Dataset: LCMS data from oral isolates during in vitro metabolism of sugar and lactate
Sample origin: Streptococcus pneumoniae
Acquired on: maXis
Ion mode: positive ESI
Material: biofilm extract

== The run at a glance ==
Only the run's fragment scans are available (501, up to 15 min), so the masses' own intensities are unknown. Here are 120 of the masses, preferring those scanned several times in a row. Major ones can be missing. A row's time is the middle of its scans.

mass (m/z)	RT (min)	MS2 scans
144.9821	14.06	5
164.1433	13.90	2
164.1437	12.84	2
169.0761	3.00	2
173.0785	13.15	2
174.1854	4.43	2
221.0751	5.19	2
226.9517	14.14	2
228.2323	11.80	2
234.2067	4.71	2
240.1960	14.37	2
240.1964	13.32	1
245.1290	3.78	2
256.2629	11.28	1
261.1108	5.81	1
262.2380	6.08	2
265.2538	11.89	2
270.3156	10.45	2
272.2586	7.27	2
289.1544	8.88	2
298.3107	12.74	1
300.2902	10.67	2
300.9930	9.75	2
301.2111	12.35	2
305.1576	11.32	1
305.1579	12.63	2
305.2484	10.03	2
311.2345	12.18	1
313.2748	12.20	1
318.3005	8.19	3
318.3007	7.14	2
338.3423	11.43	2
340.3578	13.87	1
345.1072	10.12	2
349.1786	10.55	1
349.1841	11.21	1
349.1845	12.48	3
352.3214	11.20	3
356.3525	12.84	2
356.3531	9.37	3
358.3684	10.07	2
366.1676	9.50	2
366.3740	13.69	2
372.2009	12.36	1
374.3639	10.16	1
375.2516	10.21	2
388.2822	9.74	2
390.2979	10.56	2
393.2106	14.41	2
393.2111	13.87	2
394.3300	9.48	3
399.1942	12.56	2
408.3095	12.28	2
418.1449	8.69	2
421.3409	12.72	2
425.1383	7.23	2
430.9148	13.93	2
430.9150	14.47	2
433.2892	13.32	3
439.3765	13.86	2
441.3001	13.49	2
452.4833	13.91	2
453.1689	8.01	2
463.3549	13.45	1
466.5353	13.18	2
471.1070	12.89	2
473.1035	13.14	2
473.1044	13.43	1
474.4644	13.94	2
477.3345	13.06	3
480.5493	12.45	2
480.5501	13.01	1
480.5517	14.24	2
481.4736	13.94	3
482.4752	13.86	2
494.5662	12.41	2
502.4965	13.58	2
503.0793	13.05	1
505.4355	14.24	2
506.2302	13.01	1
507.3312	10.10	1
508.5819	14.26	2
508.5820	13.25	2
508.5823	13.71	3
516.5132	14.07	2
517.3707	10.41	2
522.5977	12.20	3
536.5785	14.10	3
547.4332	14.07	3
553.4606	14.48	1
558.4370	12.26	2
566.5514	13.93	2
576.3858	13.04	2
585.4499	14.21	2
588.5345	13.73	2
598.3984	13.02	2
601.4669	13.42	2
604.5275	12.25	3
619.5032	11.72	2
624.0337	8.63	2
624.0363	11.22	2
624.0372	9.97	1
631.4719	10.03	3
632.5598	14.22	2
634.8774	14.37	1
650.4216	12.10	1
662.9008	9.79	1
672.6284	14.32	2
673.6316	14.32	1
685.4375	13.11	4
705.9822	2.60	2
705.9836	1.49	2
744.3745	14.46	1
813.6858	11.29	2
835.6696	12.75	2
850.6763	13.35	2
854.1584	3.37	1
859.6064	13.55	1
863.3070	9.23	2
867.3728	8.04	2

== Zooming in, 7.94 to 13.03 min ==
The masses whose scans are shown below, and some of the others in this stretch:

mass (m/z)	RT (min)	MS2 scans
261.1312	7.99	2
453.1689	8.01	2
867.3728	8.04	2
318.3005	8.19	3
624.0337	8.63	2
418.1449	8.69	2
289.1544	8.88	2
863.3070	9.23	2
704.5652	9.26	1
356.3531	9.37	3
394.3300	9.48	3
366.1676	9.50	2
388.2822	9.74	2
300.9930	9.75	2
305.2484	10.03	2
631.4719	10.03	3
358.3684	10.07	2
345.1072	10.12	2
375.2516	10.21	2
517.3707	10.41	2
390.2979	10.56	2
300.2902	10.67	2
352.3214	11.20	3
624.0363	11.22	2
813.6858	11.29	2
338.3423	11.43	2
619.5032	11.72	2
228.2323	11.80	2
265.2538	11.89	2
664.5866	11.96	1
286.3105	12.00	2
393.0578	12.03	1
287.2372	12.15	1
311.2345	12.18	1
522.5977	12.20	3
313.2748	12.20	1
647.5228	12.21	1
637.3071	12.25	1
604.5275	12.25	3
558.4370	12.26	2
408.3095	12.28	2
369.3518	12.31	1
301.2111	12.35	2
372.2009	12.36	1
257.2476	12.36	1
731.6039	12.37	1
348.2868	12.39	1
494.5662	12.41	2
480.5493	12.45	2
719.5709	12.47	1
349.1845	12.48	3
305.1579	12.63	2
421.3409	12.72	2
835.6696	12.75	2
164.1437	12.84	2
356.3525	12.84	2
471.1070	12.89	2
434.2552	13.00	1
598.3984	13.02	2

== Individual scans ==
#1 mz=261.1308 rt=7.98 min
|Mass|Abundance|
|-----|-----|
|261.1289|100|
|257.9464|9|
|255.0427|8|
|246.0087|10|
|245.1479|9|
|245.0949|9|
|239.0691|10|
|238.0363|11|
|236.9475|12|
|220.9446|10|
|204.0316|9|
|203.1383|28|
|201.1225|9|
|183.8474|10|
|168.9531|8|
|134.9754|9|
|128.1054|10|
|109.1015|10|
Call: Small ions: 109.1015 C8H13+. Formula: undetermined. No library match.

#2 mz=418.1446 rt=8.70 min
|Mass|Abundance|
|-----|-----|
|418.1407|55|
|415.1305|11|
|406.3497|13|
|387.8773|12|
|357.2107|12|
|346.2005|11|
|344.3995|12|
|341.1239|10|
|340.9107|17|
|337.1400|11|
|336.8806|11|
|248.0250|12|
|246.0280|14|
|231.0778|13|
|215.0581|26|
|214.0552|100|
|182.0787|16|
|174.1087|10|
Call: Formula candidates: C20H24N3O5S+, score 0.14. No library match.

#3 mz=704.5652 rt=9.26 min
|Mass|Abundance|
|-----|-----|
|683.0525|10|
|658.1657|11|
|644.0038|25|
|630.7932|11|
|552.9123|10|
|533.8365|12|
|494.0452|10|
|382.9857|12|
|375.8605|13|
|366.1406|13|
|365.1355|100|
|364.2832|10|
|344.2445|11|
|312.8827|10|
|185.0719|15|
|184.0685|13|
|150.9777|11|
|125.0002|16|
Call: Formula candidates: C39H79NO7P+, score 0.22. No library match.

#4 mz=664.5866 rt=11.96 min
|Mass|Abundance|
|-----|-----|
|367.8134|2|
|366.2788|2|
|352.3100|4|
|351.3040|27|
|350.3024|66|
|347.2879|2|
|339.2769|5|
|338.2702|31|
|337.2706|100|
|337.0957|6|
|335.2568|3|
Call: Best ion formula, uncertain: C39H79NNaO5+.
Peak assignments:
- 338.2702 = C20H36NO3+

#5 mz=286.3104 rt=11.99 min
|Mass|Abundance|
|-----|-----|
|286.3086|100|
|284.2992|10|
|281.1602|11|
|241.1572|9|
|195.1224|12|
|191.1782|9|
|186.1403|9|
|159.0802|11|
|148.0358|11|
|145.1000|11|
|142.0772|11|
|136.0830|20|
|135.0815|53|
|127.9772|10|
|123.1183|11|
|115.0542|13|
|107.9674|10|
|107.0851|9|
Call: Best ion formula, uncertain: C18H40NO+. This scan alone may not settle the call.

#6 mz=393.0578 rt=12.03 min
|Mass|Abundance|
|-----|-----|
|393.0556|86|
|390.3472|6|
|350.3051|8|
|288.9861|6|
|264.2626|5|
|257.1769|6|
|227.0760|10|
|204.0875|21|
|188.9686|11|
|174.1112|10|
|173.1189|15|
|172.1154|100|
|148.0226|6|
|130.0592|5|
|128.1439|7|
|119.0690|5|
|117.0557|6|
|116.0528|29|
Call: Small ions: 128.1439 C8H18N+, 119.0690 C5H11O3+. Formula: undetermined. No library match.

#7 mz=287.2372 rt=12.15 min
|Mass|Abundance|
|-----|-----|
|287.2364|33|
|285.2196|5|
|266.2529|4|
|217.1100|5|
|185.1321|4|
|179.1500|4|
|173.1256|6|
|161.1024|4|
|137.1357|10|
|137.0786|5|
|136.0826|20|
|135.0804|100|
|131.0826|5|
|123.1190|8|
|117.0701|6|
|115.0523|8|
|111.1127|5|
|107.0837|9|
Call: Ion formula C20H31O+; adduct and structure open. This scan alone may not settle the call.
Peak assignments:
- 107.0837 = C8H11+
- 115.0523 = C9H7+
- 117.0701 = C9H9+
- 135.0804 = C9H11O+
- 185.1321 = C14H17+
- 287.2364 = precursor

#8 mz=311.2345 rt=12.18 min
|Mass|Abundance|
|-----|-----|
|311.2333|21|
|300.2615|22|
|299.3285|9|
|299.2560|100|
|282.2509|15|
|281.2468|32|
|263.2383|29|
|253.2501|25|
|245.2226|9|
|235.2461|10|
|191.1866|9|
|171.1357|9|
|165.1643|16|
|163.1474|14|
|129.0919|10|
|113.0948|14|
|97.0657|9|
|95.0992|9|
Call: Best ion formula, uncertain: C20H32NaO+. Another ion of the same compound would help confirm this. Some main peaks are unassigned, so the spectrum may be mixed.

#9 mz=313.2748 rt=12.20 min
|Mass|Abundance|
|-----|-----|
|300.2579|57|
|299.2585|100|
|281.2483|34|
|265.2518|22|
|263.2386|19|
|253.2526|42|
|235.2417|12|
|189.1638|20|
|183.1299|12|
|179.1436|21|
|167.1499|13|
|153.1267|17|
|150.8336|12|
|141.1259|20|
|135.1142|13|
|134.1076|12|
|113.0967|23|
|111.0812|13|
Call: Best ion formula, uncertain: C19H37O3+.
Chance of each structure for C19H36O3 [M+H]+:
- Methyl 10-oxooctadecanoate, CCCCCCCCC(=O)CCCCCCCCC(=O)OC (0.07)
- Methyl 12-oxooctadecanoate, CCCCCCC(=O)CCCCCCCCCCC(=O)OC (0.04)
- other (0.89)
Peak assignments:
- 111.0812 = C7H11O+
- 113.0967 = C7H13O+
- 141.1259 = C9H17O+
- 153.1267 = C10H17O+
- 235.2417 = C17H31+ loss of C2H6O3
- 253.2526 = C17H33O+ loss of C2H4O2
- 263.2386 = C18H31O+
- 265.2518 = C18H33O+ loss of CH4O2
- 281.2483 = C18H33O2+ loss of CH4O
- 299.2585 = C18H35O3+ loss of CH2

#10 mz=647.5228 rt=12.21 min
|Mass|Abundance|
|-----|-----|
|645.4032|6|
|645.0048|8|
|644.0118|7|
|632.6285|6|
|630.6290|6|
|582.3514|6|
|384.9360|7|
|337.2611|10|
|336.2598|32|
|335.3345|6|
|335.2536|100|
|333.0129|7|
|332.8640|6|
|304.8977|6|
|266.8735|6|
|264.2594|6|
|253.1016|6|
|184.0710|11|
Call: Likely formula C19H36O3 ([2M+Na]+, ion C38H72NaO6+). Likely class: Fatty Acyls. Another ion of the same compound would help confirm this.

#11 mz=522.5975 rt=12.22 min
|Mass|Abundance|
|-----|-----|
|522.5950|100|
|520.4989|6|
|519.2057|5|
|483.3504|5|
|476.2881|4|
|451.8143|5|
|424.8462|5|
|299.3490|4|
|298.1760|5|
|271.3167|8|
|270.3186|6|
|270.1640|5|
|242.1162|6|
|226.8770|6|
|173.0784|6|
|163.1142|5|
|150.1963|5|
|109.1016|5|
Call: Best ion formula, uncertain: C36H76N+. This scan alone may not settle the call.

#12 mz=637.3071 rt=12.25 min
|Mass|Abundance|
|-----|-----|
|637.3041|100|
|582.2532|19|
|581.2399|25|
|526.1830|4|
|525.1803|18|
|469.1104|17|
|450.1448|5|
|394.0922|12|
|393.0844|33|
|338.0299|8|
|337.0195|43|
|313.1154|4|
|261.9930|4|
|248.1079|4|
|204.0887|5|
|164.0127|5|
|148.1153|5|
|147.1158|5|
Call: Best ion formula, uncertain: C33H51O8P2+.
Chance of each structure for C33H50O8P2 [M+H]+:
- CC(C)(C)c1ccc(OP2(=O)OCC3(CO2)COP(=O)(Oc2ccc(C(C)(C)C)cc2C(C)(C)C)OC3)c(C(C)(C)C)c1 (0.47)
- other (0.53)
Peak assignments:
- 147.1158 = C11H15+
- 393.0844 = C15H23O8P2+
- 525.1803 = C25H35O8P2+
- 581.2399 = C29H43O8P2+ loss of C4H8
- 637.3041 = precursor

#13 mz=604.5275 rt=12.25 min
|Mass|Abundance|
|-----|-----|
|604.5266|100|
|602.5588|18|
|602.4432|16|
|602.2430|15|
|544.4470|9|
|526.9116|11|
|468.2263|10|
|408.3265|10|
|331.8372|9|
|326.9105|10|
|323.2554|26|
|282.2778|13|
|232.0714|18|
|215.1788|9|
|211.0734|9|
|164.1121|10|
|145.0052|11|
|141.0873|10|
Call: Best ion formula, uncertain: C36H71NNaO4+. Another ion of the same compound would help confirm this.

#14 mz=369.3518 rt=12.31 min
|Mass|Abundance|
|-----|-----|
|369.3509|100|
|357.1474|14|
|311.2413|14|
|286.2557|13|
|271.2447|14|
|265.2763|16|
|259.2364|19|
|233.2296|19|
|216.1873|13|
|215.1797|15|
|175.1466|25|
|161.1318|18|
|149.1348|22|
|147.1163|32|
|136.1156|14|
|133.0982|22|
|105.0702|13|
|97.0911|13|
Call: Ion formula C27H45+; adduct and structure open. This scan alone may not settle the call.

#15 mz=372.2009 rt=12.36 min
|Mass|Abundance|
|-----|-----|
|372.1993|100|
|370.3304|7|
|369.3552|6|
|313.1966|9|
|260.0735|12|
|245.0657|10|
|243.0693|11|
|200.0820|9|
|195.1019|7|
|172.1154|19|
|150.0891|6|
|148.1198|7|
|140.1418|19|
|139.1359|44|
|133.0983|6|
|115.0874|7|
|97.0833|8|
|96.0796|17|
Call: Small ions: 115.0874 C5H11N2O+. Formula: undetermined. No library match.

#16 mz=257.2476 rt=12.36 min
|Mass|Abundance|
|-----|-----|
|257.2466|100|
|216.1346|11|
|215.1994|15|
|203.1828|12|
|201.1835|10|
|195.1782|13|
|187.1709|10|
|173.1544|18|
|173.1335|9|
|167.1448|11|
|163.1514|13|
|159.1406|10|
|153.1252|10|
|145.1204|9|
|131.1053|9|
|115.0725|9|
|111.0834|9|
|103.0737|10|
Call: Best ion formula, uncertain: C16H33O2+.

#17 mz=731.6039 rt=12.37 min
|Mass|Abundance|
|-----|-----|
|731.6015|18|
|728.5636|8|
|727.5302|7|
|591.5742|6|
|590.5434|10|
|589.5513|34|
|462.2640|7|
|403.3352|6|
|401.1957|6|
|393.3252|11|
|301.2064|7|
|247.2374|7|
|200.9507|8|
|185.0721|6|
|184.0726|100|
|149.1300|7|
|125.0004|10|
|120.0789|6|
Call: Best ion formula, uncertain: C41H84N2O6P+.
Peak assignments:
- 120.0789 = C8H10N+
- 125.0004 = C2H6O4P+
- 149.1300 = C6H17N2O2+
- 184.0726 = C5H15NO4P+
- 247.2374 = C13H31N2O2+
- 403.3352 = C23H48O3P+
- 731.6015 = precursor

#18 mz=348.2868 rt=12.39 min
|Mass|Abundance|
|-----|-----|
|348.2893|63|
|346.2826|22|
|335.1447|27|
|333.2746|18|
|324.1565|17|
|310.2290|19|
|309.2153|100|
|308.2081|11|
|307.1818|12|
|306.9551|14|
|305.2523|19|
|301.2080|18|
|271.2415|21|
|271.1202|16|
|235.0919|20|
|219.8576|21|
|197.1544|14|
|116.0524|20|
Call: Best ion formula, uncertain: C20H39NNaO2+. Another ion of the same compound would help confirm this. Some main peaks are unassigned, so the spectrum may be mixed.

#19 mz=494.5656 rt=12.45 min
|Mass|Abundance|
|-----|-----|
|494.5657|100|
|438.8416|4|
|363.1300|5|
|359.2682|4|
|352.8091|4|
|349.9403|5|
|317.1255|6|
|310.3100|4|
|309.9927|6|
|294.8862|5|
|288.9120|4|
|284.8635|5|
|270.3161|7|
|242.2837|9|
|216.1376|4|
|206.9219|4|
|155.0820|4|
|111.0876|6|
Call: Best ion formula, uncertain: C34H72N+. This scan alone may not settle the call.

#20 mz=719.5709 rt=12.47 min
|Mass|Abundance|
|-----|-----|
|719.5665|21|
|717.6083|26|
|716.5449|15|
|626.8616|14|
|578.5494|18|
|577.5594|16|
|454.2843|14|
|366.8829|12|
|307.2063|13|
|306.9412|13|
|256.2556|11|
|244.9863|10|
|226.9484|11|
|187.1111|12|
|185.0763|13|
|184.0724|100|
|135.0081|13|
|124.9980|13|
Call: Best ion formula, uncertain: C39H80N2O7P+.
Peak assignments:
- 184.0724 = C5H15NO4P+
- 187.1111 = C13H15O+
- 578.5494 = C37H72NO3+
- 719.5665 = precursor

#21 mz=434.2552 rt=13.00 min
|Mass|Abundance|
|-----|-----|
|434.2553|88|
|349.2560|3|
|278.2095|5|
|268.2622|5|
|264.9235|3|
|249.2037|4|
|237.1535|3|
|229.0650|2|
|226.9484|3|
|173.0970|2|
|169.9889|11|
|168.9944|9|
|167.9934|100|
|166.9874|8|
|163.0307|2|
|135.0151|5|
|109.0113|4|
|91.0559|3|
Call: Best ion formula, uncertain: C25H40NOS2+.
Chance of each structure for C25H39NOS2 [M+H]+:
- CCCCCCCCCCCCCCCCCC(=O)Sc1nc2ccccc2s1 (in silico) (0.11)
- other (0.89)
Peak assignments:
- 109.0113 = C6H5S+
- 167.9934 = C7H6NS2+
- 268.2622 = C17H34NO+
- 434.2553 = precursor

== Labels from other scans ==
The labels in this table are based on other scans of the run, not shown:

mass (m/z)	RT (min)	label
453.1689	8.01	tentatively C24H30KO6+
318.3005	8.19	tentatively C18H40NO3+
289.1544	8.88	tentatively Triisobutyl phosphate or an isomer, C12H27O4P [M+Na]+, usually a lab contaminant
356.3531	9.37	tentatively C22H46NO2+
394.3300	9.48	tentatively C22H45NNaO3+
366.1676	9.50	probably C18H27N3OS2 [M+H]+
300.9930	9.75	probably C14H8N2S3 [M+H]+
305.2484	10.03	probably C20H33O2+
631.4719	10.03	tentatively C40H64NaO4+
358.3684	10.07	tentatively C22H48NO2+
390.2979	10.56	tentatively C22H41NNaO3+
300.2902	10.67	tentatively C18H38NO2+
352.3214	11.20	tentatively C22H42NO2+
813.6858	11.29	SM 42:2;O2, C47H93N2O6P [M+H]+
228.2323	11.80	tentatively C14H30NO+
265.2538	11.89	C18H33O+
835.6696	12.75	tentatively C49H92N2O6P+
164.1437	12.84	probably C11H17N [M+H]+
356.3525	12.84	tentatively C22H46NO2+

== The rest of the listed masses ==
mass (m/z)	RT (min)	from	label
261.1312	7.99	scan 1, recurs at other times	unknown (perhaps background, or a peak's tail)
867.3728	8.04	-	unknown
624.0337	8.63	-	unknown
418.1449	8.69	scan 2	unknown
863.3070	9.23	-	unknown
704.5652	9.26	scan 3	unknown
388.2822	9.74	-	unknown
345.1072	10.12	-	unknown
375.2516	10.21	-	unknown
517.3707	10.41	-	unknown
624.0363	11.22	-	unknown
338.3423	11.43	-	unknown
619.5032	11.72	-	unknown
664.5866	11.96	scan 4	tentatively C39H79NNaO5+
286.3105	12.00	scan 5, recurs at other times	tentatively C18H40NO+ (perhaps background, or a peak's tail)
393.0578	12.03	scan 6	unknown
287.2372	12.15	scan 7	probably C20H31O+
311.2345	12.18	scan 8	tentatively C20H32NaO+ (the spectrum may be mixed)
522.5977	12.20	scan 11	tentatively C36H76N+
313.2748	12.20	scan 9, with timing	probably [M+H]+ of the molecule that gives 647.5228 (C19H36O3)
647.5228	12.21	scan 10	probably C19H36O3 [2M+Na]+
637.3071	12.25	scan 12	tentatively C33H51O8P2+
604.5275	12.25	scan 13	tentatively C36H71NNaO4+
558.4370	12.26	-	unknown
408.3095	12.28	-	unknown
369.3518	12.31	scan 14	probably C27H45+
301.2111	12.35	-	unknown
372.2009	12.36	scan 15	unknown
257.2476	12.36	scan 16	tentatively C16H33O2+
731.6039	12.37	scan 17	tentatively C41H84N2O6P+
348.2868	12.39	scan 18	tentatively C20H39NNaO2+ (the spectrum may be mixed)
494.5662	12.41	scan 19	tentatively C34H72N+
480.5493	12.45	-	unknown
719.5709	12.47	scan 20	tentatively C39H80N2O7P+
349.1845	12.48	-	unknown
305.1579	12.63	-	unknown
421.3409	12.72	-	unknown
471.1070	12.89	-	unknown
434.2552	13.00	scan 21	tentatively C25H40NOS2+
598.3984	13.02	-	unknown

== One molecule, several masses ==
- At 12.21 min, 2 masses probably come from one molecule, C19H36O3: 647.5228 [2M+Na]+ and 313.2748 [M+H]+.